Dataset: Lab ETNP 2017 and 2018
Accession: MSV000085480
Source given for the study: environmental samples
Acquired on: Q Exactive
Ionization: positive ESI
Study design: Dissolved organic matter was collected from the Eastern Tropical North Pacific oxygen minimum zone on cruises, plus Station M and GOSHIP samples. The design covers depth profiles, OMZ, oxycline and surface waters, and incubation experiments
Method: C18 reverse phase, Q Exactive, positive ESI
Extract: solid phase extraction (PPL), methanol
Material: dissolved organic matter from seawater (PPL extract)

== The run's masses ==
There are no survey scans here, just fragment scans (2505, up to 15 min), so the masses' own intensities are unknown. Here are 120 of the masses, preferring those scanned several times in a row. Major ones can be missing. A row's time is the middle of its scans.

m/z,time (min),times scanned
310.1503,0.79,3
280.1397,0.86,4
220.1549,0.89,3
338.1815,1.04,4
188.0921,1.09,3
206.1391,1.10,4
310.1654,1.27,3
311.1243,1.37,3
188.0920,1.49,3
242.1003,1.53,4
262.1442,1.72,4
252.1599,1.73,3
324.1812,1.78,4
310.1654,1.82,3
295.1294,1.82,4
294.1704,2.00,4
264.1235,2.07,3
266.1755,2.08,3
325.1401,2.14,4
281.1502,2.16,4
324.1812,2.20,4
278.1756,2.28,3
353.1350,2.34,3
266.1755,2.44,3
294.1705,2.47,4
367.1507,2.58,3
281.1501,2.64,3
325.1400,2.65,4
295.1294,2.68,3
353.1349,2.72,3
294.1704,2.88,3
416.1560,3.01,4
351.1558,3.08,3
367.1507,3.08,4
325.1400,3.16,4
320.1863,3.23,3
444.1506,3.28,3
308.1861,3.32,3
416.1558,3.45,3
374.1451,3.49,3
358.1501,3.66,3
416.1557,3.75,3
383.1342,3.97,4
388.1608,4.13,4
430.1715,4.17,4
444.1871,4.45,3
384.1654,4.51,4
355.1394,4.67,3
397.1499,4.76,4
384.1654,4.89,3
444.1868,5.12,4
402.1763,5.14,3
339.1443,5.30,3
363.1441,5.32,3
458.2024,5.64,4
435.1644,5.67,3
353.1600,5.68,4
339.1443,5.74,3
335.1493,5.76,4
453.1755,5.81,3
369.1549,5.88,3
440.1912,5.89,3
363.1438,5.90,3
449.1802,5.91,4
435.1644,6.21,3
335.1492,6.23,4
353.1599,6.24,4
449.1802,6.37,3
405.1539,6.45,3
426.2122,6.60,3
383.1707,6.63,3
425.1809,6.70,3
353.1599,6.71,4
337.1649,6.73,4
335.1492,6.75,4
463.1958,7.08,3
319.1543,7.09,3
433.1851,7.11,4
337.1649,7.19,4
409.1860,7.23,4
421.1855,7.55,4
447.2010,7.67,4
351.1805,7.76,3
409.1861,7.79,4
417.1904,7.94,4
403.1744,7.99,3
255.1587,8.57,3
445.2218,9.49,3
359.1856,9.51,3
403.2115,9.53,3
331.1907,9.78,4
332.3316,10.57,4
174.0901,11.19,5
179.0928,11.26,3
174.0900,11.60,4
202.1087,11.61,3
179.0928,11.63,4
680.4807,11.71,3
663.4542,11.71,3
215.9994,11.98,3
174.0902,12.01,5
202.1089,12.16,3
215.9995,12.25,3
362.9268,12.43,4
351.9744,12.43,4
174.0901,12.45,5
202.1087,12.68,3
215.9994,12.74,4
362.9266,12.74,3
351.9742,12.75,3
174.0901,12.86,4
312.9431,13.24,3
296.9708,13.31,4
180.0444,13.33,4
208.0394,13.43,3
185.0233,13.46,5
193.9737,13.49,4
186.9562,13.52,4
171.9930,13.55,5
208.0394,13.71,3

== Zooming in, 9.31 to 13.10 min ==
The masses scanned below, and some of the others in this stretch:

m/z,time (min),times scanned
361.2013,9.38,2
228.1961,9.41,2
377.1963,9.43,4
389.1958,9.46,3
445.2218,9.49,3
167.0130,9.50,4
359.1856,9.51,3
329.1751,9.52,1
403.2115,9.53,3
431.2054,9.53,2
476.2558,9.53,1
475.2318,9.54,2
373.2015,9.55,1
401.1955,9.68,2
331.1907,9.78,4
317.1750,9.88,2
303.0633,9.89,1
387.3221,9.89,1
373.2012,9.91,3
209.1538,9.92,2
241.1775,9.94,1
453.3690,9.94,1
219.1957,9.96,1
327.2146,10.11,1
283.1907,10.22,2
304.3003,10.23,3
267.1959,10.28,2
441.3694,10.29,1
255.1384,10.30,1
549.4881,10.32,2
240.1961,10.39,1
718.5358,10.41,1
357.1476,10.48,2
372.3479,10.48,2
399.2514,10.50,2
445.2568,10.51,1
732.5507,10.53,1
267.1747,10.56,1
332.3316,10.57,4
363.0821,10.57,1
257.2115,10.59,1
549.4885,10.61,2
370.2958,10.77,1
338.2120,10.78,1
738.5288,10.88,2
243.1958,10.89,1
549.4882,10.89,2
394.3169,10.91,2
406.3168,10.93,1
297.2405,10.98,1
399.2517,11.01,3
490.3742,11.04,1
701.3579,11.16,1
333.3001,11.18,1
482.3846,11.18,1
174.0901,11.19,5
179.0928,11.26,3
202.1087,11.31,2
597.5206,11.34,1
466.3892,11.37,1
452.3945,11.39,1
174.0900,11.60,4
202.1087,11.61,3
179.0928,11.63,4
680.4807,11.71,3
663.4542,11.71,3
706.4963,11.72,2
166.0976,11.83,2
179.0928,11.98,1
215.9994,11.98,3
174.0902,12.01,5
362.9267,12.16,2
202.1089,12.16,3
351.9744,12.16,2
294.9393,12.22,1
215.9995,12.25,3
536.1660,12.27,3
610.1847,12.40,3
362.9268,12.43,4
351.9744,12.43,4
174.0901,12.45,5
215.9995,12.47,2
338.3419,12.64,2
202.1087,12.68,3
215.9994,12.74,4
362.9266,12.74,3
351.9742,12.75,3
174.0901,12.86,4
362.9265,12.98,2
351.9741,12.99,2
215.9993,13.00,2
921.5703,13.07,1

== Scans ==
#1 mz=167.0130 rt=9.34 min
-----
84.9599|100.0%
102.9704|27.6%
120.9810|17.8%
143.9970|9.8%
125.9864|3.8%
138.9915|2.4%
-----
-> Reads as inorganic or metal-containing ion. (p = 0.80)

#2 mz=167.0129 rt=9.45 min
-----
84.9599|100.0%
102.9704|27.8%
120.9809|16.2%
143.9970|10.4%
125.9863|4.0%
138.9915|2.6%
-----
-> Reads as inorganic or metal-containing ion. (p = 0.80)

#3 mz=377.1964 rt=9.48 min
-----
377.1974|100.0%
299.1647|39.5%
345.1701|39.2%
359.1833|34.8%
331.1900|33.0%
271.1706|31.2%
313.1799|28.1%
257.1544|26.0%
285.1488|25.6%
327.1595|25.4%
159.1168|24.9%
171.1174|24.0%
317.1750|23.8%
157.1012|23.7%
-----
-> C21H29O6+; most likely C21H28O6 as [M+H]+. No structure assigned. (p = 0.87).
Assigned peaks:
  m/z 157.1012 C12H13+
  m/z 159.1168 C12H15+
  m/z 171.1174 C13H15+
  m/z 257.1544 C17H21O2+ loss of C4H8O4
  m/z 271.1706 C18H23O2+ loss of C3H6O4
  m/z 285.1488 C18H21O3+ loss of C3H8O3
  m/z 299.1647 C19H23O3+ loss of C2H6O3
  m/z 313.1799 C20H25O3+ loss of CH2O2 + H2O
  m/z 317.1750 C19H25O4+ loss of C2H4O2
  m/z 327.1595 C20H23O4+
  m/z 331.1900 C20H27O4+ loss of CH2O2
  m/z 345.1701 C20H25O5+ loss of CH4O
  m/z 377.1974 C21H29O6+ (precursor)

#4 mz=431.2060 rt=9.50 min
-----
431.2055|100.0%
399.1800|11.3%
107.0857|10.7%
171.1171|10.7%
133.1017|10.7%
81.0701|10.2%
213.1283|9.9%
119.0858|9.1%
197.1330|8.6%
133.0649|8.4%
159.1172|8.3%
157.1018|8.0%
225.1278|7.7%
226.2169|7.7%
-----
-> Tentative composition C24H31O7+. This scan alone may not settle the call. (p = 0.72).
Assigned peaks:
  m/z 81.0701 C6H9+
  m/z 107.0857 C8H11+
  m/z 119.0858 C9H11+
  m/z 133.0649 C9H9O+
  m/z 133.1017 C10H13+
  m/z 157.1018 C12H13+
  m/z 159.1172 C12H15+
  m/z 171.1171 C13H15+
  m/z 197.1330 C15H17+
  m/z 213.1283 C15H17O+
  m/z 225.1278 C16H17O+
  m/z 399.1800 C23H27O6+ loss of CH4O
  m/z 431.2055 C24H31O7+ (precursor)

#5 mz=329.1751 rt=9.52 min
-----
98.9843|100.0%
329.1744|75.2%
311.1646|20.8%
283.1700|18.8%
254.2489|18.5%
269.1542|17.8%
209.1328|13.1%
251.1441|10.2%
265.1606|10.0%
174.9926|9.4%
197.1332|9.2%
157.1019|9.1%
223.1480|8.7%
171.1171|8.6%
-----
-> Ion formula C20H25O4+; adduct and structure open.

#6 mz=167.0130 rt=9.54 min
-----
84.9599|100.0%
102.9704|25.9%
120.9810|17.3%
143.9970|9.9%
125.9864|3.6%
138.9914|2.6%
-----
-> Reads as inorganic or metal-containing ion. (p = 0.80)

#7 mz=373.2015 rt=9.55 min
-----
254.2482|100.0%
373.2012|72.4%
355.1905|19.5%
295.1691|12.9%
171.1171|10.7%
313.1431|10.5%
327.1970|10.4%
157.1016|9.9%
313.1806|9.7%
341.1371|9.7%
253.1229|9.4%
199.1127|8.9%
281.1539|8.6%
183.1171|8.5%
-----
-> Ion formula C22H29O5+; adduct and structure open.

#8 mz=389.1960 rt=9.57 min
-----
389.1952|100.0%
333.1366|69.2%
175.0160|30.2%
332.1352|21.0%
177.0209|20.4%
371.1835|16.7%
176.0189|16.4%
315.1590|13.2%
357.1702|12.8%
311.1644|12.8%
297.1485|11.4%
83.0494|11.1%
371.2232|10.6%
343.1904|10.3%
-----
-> Tentative composition C20H30NaO6+. (p = 0.70).
Assigned peaks:
  m/z 83.0494 C5H7O+
  m/z 297.1485 C19H21O3+
  m/z 311.1644 C20H23O3+
  m/z 315.1590 C19H23O4+
  m/z 371.1835 C20H28NaO5+ loss of H2O
  m/z 389.1952 C20H30NaO6+ (precursor)

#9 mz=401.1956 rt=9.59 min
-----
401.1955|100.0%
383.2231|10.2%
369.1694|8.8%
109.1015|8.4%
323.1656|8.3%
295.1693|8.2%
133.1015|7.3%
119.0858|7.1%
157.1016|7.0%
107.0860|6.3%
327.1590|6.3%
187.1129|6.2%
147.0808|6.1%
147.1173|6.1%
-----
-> Tentative composition C23H29O6+. (p = 0.80).
Assigned peaks:
  m/z 107.0860 C8H11+
  m/z 109.1015 C8H13+
  m/z 119.0858 C9H11+
  m/z 133.1015 C10H13+
  m/z 147.0808 C10H11O+
  m/z 147.1173 C11H15+
  m/z 157.1016 C12H13+
  m/z 187.1129 C13H15O+
  m/z 295.1693 C20H23O2+ loss of C3H6O4
  m/z 323.1656 C21H23O3+ loss of C2H6O3
  m/z 327.1590 C20H23O4+ loss of C3H6O2
  m/z 369.1694 C22H25O5+ loss of CH4O
  m/z 401.1955 C23H29O6+ (precursor)

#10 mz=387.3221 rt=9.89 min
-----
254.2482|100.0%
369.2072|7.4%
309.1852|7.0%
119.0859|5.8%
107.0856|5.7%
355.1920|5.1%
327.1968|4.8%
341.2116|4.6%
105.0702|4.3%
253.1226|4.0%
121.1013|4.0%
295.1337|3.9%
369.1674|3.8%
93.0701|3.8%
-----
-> C21H43N2O4+; most likely C21H42N2O4 as [M+H]+. No structure assigned. (p = 0.71).
Possible structures for C21H42N2O4 [M+H]+ (probability):
  CCCCCCCCCCCCCC(=O)NCCN(CCO)CCC(=O)O 8%
  CCCCCCCCCCCCCC(=O)NCCN(CCO)C(C)C(=O)O 3%
  none of these 89%
Assigned peaks:
  m/z 105.0702 C8H9+
  m/z 107.0856 C8H11+
  m/z 119.0859 C9H11+
  m/z 254.2482 C16H32NO+ loss of C5H11NO3

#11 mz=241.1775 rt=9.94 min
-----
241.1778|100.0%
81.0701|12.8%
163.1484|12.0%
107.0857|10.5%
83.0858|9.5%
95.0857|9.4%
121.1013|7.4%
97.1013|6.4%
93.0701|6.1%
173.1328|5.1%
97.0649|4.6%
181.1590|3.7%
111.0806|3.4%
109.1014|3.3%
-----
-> C12H26NaO3+; most likely C12H26O3 as [M+Na]+. No structure assigned. This ion alone may not settle the call. (p = 0.92).
Assigned peaks:
  m/z 81.0701 C6H9+
  m/z 83.0858 C6H11+
  m/z 93.0701 C7H9+
  m/z 95.0857 C7H11+
  m/z 97.0649 C6H9O+
  m/z 97.1013 C7H13+
  m/z 107.0857 C8H11+
  m/z 109.1014 C8H13+
  m/z 111.0806 C7H11O+
  m/z 121.1013 C9H13+
  m/z 163.1484 C12H19+
  m/z 181.1590 C12H21O+
  m/z 241.1778 C12H26NaO3+ (precursor)

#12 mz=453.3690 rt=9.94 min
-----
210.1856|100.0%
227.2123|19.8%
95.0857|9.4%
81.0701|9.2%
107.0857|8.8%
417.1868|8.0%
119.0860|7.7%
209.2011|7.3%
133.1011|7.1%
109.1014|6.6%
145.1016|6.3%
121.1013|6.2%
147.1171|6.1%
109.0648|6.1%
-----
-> Tentative composition C26H49N2O4+. (p = 0.66).
Assigned peaks:
  m/z 81.0701 C6H9+
  m/z 95.0857 C7H11+
  m/z 107.0857 C8H11+
  m/z 109.0648 C7H9O+
  m/z 109.1014 C8H13+
  m/z 119.0860 C9H11+
  m/z 121.1013 C9H13+
  m/z 133.1011 C10H13+
  m/z 145.1016 C11H13+
  m/z 147.1171 C11H15+
  m/z 209.2011 C13H25N2+
  m/z 210.1856 C13H24NO+
  m/z 227.2123 C13H27N2O+

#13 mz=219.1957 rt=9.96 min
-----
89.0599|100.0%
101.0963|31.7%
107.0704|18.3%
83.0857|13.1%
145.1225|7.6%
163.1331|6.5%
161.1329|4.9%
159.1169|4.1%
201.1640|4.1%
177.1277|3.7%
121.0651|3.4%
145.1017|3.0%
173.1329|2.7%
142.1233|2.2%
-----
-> Elutes with scan 11, and the two masses fit one molecule, C12H26O3, as [M+Na]+ there and [M+H]+ here. [M+H]+ of C12H26O3; a weak lead is 1-[2-(2-butoxyethoxy)ethoxy]butane, CCCCOCCOCCOCCCC or something close to it. (p = 0.51).
Assigned peaks:
  m/z 83.0857 C6H11+
  m/z 101.0963 C6H13O+ loss of C6H14O2
  m/z 107.0704 C4H11O3+ loss of C8H16
  m/z 145.1225 C8H17O2+ loss of C4H10O
  m/z 163.1331 C8H19O3+ loss of C4H8

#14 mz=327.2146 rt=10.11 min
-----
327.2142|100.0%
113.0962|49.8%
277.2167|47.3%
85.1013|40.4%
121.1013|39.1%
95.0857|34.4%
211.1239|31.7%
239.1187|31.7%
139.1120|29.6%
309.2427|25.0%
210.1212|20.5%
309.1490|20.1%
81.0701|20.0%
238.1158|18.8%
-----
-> Fragments with one fitting formula: 121.1013 C9H13+, 113.0962 C7H13O+, 95.0857 C7H11+, 85.1013 C6H13+, 81.0701 C6H9+.

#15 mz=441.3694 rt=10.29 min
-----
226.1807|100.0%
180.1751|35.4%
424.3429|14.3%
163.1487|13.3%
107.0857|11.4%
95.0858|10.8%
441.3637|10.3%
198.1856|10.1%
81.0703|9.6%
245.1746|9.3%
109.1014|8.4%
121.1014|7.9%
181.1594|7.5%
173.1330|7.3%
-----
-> Level 4: C25H49N2O4+.
Assigned peaks:
  m/z 81.0703 C6H9+
  m/z 95.0858 C7H11+
  m/z 107.0857 C8H11+
  m/z 109.1014 C8H13+
  m/z 121.1014 C9H13+
  m/z 163.1487 C12H19+
  m/z 173.1330 C13H17+
  m/z 180.1751 C12H22N+
  m/z 181.1594 C12H21O+
  m/z 198.1856 C12H24NO+
  m/z 226.1807 C13H24NO2+
  m/z 245.1746 C13H25O4+ loss of C12H24N2
  m/z 424.3429 C25H46NO4+ loss of NH3

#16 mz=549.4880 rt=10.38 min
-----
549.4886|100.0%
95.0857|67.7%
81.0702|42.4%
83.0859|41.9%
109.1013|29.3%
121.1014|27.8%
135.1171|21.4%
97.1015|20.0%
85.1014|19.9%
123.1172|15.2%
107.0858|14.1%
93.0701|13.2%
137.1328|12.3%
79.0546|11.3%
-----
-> Ion formula C35H65O4+; adduct and structure open. (p = 1.00). Class: Glycerolipids.
Assigned peaks:
  m/z 79.0546 C6H7+
  m/z 81.0702 C6H9+
  m/z 83.0859 C6H11+
  m/z 85.1014 C6H13+
  m/z 93.0701 C7H9+
  m/z 95.0857 C7H11+
  m/z 97.1015 C7H13+
  m/z 107.0858 C8H11+
  m/z 109.1013 C8H13+
  m/z 121.1014 C9H13+
  m/z 123.1172 C9H15+
  m/z 135.1171 C10H15+
  m/z 137.1328 C10H17+
  m/z 549.4886 C35H65O4+ (precursor)

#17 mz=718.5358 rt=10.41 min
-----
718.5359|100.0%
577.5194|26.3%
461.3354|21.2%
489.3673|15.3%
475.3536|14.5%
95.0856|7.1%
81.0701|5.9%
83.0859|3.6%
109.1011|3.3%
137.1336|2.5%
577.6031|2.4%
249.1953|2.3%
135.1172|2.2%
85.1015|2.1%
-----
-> phosphatidylethanolamine; PE 34:1; C39H76NO8P; [M+H]+.
Assigned peaks:
  m/z 81.0701 C6H9+
  m/z 83.0859 C6H11+
  m/z 85.1015 C6H13+
  m/z 95.0856 C7H11+
  m/z 109.1011 C8H13+
  m/z 135.1172 C10H15+
  m/z 137.1336 C10H17+
  m/z 475.3536 C26H52O5P+
  m/z 577.5194 C37H69O4+ loss of C2H8NO4P
  m/z 718.5359 C39H77NO8P+ (precursor)

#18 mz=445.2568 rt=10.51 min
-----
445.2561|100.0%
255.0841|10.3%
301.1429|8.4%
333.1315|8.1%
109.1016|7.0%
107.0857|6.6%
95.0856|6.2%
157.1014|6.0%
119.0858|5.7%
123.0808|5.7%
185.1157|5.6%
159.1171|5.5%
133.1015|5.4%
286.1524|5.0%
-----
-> C24H38NaO6+; most likely C24H38O6 as [M+Na]+. No structure assigned. (p = 0.88).
Assigned peaks:
  m/z 95.0856 C7H11+
  m/z 107.0857 C8H11+
  m/z 109.1016 C8H13+
  m/z 119.0858 C9H11+
  m/z 123.0808 C8H11O+
  m/z 133.1015 C10H13+
  m/z 157.1014 C12H13+
  m/z 159.1171 C12H15+
  m/z 185.1157 C8H18NaO3+
  m/z 255.0841 C10H16NaO6+ loss of C14H22
  m/z 333.1315 C16H22NaO6+ loss of C8H16
  m/z 445.2561 C24H38NaO6+ (precursor)

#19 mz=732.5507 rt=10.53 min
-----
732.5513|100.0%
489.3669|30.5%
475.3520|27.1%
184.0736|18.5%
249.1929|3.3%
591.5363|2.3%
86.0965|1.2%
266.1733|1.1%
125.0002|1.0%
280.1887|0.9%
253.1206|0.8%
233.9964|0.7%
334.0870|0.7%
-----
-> The ion is best explained as C40H79NO8P+.
Assigned peaks:
  m/z 86.0965 C5H12N+
  m/z 184.0736 C5H15NO4P+
  m/z 591.5363 C38H71O4+ loss of C2H8NO4P
  m/z 732.5513 C40H79NO8P+ (precursor)

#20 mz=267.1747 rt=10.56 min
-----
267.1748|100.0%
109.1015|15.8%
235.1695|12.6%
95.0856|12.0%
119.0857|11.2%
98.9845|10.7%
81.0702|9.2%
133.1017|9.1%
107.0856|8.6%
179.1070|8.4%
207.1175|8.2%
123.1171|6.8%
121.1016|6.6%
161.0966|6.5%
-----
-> Tentative composition C19H23O+. (p = 0.89).
Assigned peaks:
  m/z 81.0702 C6H9+ loss of C13H14O
  m/z 95.0856 C7H11+ loss of C12H12O
  m/z 107.0856 C8H11+ loss of C11H12O
  m/z 109.1015 C8H13+ loss of C11H10O
  m/z 119.0857 C9H11+ loss of C10H12O
  m/z 121.1016 C9H13+ loss of C10H10O
  m/z 123.1171 C9H15+ loss of C10H8O
  m/z 133.1017 C10H13+ loss of C9H10O
  m/z 161.0966 C11H13O+ loss of C8H10
  m/z 207.1175 C16H15+ loss of C3H8O
  m/z 267.1748 C19H23O+ (precursor)

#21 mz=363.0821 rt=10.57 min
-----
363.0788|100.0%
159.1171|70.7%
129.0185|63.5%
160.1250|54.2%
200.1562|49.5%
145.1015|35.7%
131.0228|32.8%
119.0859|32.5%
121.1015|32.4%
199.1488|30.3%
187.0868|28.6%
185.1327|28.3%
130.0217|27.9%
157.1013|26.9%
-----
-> Fragments with one fitting formula: 159.1171 C12H15+, 157.1013 C12H13+, 145.1015 C11H13+, 129.0185 C5H5O4+, 121.1015 C9H13+, 119.0859 C9H11+.

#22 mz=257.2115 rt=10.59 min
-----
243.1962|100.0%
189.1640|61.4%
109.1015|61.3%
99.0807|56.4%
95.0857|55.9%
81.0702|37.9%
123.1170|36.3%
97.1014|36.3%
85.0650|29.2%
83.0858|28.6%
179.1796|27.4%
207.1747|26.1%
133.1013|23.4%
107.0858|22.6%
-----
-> C15H29O3+; most likely C15H28O3 as [M+H]+. No structure assigned. (p = 0.97).
Assigned peaks:
  m/z 81.0702 C6H9+ loss of C9H20O3
  m/z 83.0858 C6H11+ loss of C9H18O3
  m/z 85.0650 C5H9O+ loss of C10H20O2
  m/z 95.0857 C7H11+ loss of C8H18O3
  m/z 97.1014 C7H13+ loss of C8H16O3
  m/z 99.0807 C6H11O+ loss of C9H18O2
  m/z 107.0858 C8H11+
  m/z 109.1015 C8H13+ loss of C7H16O3
  m/z 123.1170 C9H15+ loss of C6H14O3
  m/z 133.1013 C10H13+
  m/z 179.1796 C13H23+ loss of C2H6O3
  m/z 189.1640 C14H21+
  m/z 207.1747 C14H23O+
  m/z 243.1962 C14H27O3+ loss of CH2

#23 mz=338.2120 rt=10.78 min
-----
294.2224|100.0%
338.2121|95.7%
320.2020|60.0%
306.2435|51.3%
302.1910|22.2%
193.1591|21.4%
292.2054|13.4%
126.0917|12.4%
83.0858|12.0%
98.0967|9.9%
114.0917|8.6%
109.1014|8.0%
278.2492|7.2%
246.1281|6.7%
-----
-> Ion formula C22H28NO2+; adduct and structure open. (p = 1.00).
Assigned peaks:
  m/z 83.0858 C6H11+
  m/z 98.0967 C6H12N+
  m/z 109.1014 C8H13+
  m/z 114.0917 C6H12NO+
  m/z 126.0917 C7H12NO+
  m/z 193.1591 C13H21O+ loss of C9H7NO
  m/z 292.2054 C21H26N+ loss of CH2O2
  m/z 294.2224 C21H28N+ loss of CO2
  m/z 302.1910 C22H24N+ loss of 2 H2O
  m/z 320.2020 C22H26NO+ loss of H2O
  m/z 338.2121 C22H28NO2+ (precursor)

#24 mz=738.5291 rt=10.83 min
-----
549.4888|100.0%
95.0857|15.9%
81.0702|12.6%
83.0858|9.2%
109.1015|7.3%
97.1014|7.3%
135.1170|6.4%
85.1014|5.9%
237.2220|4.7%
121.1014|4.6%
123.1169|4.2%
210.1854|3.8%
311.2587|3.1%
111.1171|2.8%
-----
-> phosphatidylglycerol (or its isomer BMP); PG 32:1; C38H73O10P; [M+NH4]+.
Assigned peaks:
  m/z 81.0702 C6H9+
  m/z 83.0858 C6H11+
  m/z 85.1014 C6H13+
  m/z 95.0857 C7H11+
  m/z 97.1014 C7H13+
  m/z 109.1015 C8H13+
  m/z 121.1014 C9H13+
  m/z 123.1169 C9H15+
  m/z 135.1170 C10H15+
  m/z 237.2220 C16H29O+
  m/z 549.4888 C35H65O4+

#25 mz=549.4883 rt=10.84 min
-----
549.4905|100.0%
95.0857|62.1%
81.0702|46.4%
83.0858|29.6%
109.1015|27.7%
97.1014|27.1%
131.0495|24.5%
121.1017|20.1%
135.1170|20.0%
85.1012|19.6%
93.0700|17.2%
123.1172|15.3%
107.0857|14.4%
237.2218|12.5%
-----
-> Ion formula C35H65O4+; adduct and structure open. (p = 1.00). Class: Glycerolipids.
Assigned peaks:
  m/z 81.0702 C6H9+
  m/z 83.0858 C6H11+
  m/z 85.1012 C6H13+
  m/z 93.0700 C7H9+
  m/z 95.0857 C7H11+
  m/z 97.1014 C7H13+
  m/z 107.0857 C8H11+
  m/z 109.1015 C8H13+
  m/z 121.1017 C9H13+
  m/z 123.1172 C9H15+
  m/z 131.0495 C9H7O+
  m/z 135.1170 C10H15+
  m/z 237.2218 C16H29O+
  m/z 549.4905 C35H65O4+ (precursor)

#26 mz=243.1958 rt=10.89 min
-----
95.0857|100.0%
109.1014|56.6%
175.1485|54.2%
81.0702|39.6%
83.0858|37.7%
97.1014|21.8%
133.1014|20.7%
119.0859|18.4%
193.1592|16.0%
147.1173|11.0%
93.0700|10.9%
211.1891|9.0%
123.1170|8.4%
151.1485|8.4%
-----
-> Ion formula C14H27O3+; adduct and structure open. (p = 0.99).
Assigned peaks:
  m/z 81.0702 C6H9+ loss of C8H18O3
  m/z 83.0858 C6H11+ loss of C8H16O3
  m/z 93.0700 C7H9+
  m/z 95.0857 C7H11+ loss of C7H16O3
  m/z 97.1014 C7H13+ loss of C7H14O3
  m/z 109.1014 C8H13+ loss of C6H14O3
  m/z 119.0859 C9H11+
  m/z 123.1170 C9H15+ loss of C5H12O3
  m/z 133.1014 C10H13+
  m/z 147.1173 C11H15+
  m/z 151.1485 C11H19+ loss of C3H8O3
  m/z 175.1485 C13H19+
  m/z 193.1592 C13H21O+

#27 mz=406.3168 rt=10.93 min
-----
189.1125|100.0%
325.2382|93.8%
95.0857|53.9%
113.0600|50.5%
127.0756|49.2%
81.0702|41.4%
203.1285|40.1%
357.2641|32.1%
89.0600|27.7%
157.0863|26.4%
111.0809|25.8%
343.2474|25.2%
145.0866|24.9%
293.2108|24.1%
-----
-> C21H44NO6+; most likely C21H40O6 as [M+NH4]+. No structure assigned. (p = 0.97).
Assigned peaks:
  m/z 81.0702 C6H9+
  m/z 95.0857 C7H11+
  m/z 111.0809 C7H11O+
  m/z 113.0600 C6H9O2+
  m/z 127.0756 C7H11O2+
  m/z 145.0866 C7H13O3+
  m/z 157.0863 C8H13O3+
  m/z 189.1125 C9H17O4+
  m/z 203.1285 C10H19O4+
  m/z 293.2108 C18H29O3+
  m/z 325.2382 C19H33O4+
  m/z 343.2474 C19H35O5+
  m/z 357.2641 C20H37O5+

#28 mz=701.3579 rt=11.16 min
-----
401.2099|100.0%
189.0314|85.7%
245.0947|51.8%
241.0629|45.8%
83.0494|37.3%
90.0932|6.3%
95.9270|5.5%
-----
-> Tentative composition C35H59O10P2+. (p = 0.75).
Assigned peaks:
  m/z 83.0494 C5H7O+
  m/z 189.0314 C7H10O4P+
  m/z 241.0629 C11H14O4P+
  m/z 245.0947 C11H18O4P+
  m/z 401.2099 C20H34O6P+

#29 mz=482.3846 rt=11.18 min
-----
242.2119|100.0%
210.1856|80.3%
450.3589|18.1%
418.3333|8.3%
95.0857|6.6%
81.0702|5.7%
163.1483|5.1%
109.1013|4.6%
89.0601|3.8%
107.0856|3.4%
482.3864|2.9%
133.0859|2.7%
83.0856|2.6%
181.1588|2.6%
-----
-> Ion formula C28H52NO5+; adduct and structure open. (p = 0.98).
Assigned peaks:
  m/z 81.0702 C6H9+
  m/z 95.0857 C7H11+
  m/z 109.1013 C8H13+
  m/z 163.1483 C12H19+
  m/z 210.1856 C13H24NO+
  m/z 242.2119 C14H28NO2+
  m/z 418.3333 C26H44NO3+
  m/z 450.3589 C27H48NO4+ loss of CH4O
  m/z 482.3864 C28H52NO5+ (precursor)

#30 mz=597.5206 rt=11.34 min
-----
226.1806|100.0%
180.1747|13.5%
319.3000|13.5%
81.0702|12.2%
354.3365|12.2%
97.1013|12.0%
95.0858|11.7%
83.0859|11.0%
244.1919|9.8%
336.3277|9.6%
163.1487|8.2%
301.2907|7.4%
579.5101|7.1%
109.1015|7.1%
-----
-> Tentative composition C35H69N2O5+. (p = 0.86).
Assigned peaks:
  m/z 81.0702 C6H9+
  m/z 83.0859 C6H11+
  m/z 95.0858 C7H11+
  m/z 97.1013 C7H13+
  m/z 109.1015 C8H13+
  m/z 163.1487 C12H19+
  m/z 180.1747 C12H22N+
  m/z 226.1806 C13H24NO2+
  m/z 244.1919 C13H26NO3+
  m/z 301.2907 C22H37+
  m/z 319.3000 C22H39O+
  m/z 336.3277 C22H42NO+
  m/z 354.3365 C22H44NO2+
  m/z 579.5101 C35H67N2O4+ loss of H2O

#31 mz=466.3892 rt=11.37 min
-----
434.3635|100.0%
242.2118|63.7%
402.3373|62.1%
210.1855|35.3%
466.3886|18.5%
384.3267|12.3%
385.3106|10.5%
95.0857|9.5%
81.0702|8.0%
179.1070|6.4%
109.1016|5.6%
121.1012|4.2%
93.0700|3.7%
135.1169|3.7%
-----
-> Ion formula C28H52NO4+; adduct and structure open. (p = 1.00).
Assigned peaks:
  m/z 81.0702 C6H9+
  m/z 95.0857 C7H11+
  m/z 109.1016 C8H13+
  m/z 121.1012 C9H13+
  m/z 179.1070 C11H15O2+
  m/z 210.1855 C13H24NO+
  m/z 242.2118 C14H28NO2+
  m/z 384.3267 C26H42NO+
  m/z 385.3106 C26H41O2+
  m/z 402.3373 C26H44NO2+
  m/z 434.3635 C27H48NO3+ loss of CH4O
  m/z 466.3886 C28H52NO4+ (precursor)

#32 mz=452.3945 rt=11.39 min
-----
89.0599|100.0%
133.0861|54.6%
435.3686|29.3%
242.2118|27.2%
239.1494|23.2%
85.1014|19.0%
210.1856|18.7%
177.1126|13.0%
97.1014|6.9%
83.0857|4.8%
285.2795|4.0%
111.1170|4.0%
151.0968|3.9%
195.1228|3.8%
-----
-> Ion formula C24H54NO6+; adduct and structure open. (p = 0.99).
Assigned peaks:
  m/z 83.0857 C6H11+
  m/z 85.1014 C6H13+
  m/z 97.1014 C7H13+
  m/z 210.1856 C13H24NO+
  m/z 239.1494 C10H23O6+
  m/z 242.2118 C14H28NO2+
  m/z 435.3686 C24H51O6+ loss of NH3

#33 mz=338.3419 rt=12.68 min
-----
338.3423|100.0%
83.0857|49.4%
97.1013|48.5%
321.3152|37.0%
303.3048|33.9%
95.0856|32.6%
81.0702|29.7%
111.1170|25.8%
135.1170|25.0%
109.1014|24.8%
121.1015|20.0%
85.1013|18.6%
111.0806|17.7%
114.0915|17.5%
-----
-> C22H44NO+; most likely C22H43NO as [M+H]+. No structure assigned. (p = 0.94).
Assigned peaks:
  m/z 81.0702 C6H9+
  m/z 83.0857 C6H11+
  m/z 85.1013 C6H13+
  m/z 95.0856 C7H11+
  m/z 97.1013 C7H13+
  m/z 109.1014 C8H13+
  m/z 111.0806 C7H11O+
  m/z 111.1170 C8H15+
  m/z 114.0915 C6H12NO+
  m/z 121.1015 C9H13+
  m/z 135.1170 C10H15+
  m/z 303.3048 C22H39+ loss of H2O + NH3
  m/z 321.3152 C22H41O+ loss of NH3
  m/z 338.3423 C22H44NO+ (precursor)

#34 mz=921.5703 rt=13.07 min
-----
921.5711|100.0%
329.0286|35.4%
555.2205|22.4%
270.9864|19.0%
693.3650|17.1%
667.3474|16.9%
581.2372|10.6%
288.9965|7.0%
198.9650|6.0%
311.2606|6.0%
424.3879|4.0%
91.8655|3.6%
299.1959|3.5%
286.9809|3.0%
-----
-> No annotation.

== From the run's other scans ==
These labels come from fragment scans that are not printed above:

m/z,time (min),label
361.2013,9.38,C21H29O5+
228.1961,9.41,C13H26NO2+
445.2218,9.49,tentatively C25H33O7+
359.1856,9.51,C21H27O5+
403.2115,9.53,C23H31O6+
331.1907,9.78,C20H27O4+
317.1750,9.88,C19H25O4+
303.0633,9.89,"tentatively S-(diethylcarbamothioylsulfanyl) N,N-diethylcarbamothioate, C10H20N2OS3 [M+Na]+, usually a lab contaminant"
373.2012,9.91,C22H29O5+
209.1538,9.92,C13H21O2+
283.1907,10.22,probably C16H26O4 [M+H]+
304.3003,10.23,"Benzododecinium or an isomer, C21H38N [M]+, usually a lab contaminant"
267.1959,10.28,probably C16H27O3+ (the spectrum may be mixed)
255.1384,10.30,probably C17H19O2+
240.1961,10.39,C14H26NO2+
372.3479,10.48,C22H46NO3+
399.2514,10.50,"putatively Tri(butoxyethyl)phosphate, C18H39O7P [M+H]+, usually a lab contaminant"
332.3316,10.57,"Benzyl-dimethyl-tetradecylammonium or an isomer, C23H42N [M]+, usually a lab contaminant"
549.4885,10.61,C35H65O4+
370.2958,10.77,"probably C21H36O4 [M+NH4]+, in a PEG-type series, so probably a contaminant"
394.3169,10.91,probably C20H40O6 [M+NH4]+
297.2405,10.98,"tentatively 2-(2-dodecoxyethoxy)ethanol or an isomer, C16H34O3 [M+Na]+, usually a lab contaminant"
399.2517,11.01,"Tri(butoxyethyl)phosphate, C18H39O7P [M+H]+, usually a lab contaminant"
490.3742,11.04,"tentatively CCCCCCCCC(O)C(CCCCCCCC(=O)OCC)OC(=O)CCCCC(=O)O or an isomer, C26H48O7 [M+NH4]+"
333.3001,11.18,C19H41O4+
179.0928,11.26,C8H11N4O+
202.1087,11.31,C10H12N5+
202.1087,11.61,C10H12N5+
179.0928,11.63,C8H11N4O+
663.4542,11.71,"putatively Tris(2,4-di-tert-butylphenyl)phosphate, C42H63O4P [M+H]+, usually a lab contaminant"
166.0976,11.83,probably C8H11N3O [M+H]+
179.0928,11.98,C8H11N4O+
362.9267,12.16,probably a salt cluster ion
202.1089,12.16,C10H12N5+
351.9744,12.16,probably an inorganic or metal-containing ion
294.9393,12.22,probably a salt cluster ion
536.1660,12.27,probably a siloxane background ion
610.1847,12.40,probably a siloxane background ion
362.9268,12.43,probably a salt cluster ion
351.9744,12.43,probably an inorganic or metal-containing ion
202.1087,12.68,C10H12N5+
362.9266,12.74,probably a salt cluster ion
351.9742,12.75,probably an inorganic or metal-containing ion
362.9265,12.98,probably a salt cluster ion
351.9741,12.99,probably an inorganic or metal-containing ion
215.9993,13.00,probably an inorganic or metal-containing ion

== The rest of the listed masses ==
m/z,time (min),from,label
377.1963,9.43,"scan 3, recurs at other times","probably C21H28O6 [M+H]+ (perhaps background, or a peak's tail)"
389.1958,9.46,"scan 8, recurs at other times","tentatively C20H30NaO6+ (perhaps background, or a peak's tail)"
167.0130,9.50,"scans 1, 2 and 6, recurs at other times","probably an inorganic or metal-containing ion (perhaps background, or a peak's tail)"
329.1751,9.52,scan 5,probably C20H25O4+
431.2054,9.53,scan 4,tentatively C24H31O7+
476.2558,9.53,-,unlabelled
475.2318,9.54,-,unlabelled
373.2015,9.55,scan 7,probably C22H29O5+
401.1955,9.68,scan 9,tentatively C23H29O6+
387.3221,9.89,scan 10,probably C21H42N2O4 [M+H]+
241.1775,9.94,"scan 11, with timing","probably [M+Na]+ of the molecule that gives 219.1957 (tentatively 1-[2-(2-butoxyethoxy)ethoxy]butane or an isomer), usually a lab contaminant"
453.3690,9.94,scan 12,tentatively C26H49N2O4+
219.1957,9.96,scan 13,"tentatively 1-[2-(2-butoxyethoxy)ethoxy]butane or an isomer, C12H26O3 [M+H]+, usually a lab contaminant"
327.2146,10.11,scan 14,unlabelled
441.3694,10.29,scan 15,C25H49N2O4+
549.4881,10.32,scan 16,C35H65O4+
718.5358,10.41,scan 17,"PE 34:1, C39H76NO8P [M+H]+"
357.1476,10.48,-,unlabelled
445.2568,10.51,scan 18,probably C24H38O6 [M+Na]+
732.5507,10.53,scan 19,C40H79NO8P+
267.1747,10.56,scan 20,tentatively C19H23O+
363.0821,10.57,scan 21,unlabelled
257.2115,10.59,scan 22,probably C15H28O3 [M+H]+
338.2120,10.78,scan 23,C22H28NO2+
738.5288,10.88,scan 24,"PG 32:1 or its isomer BMP, C38H73O10P [M+NH4]+"
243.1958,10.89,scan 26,C14H27O3+
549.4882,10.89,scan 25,C35H65O4+
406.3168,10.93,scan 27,probably C21H40O6 [M+NH4]+
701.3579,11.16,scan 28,tentatively C35H59O10P2+
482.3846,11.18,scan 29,C28H52NO5+
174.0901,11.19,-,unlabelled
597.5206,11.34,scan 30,tentatively C35H69N2O5+
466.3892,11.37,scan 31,C28H52NO4+
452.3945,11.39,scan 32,"C24H54NO6+, in a PEG-type series, so probably a contaminant"
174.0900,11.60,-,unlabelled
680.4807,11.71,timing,"probably [M+NH4]+ of the molecule that gives 663.4542 (putatively Tris(2,4-di-tert-butylphenyl)phosphate), usually a lab contaminant"
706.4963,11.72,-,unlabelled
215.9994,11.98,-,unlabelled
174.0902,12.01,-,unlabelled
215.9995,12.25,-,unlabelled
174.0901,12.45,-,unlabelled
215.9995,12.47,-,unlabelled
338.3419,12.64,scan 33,probably C22H43NO [M+H]+
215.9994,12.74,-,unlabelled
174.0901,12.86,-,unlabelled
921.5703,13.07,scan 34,unlabelled

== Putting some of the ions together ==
- At 9.96 min, 2 masses probably come from one molecule, tentatively 1-[2-(2-butoxyethoxy)ethoxy]butane or an isomer (C12H26O3), usually a lab contaminant: 219.1957 [M+H]+ and 241.1775 [M+Na]+.
- At 11.71 min, 2 masses probably come from one molecule, putatively Tris(2,4-di-tert-butylphenyl)phosphate (C42H63O4P), usually a lab contaminant: 663.4542 [M+H]+ and 680.4807 [M+NH4]+.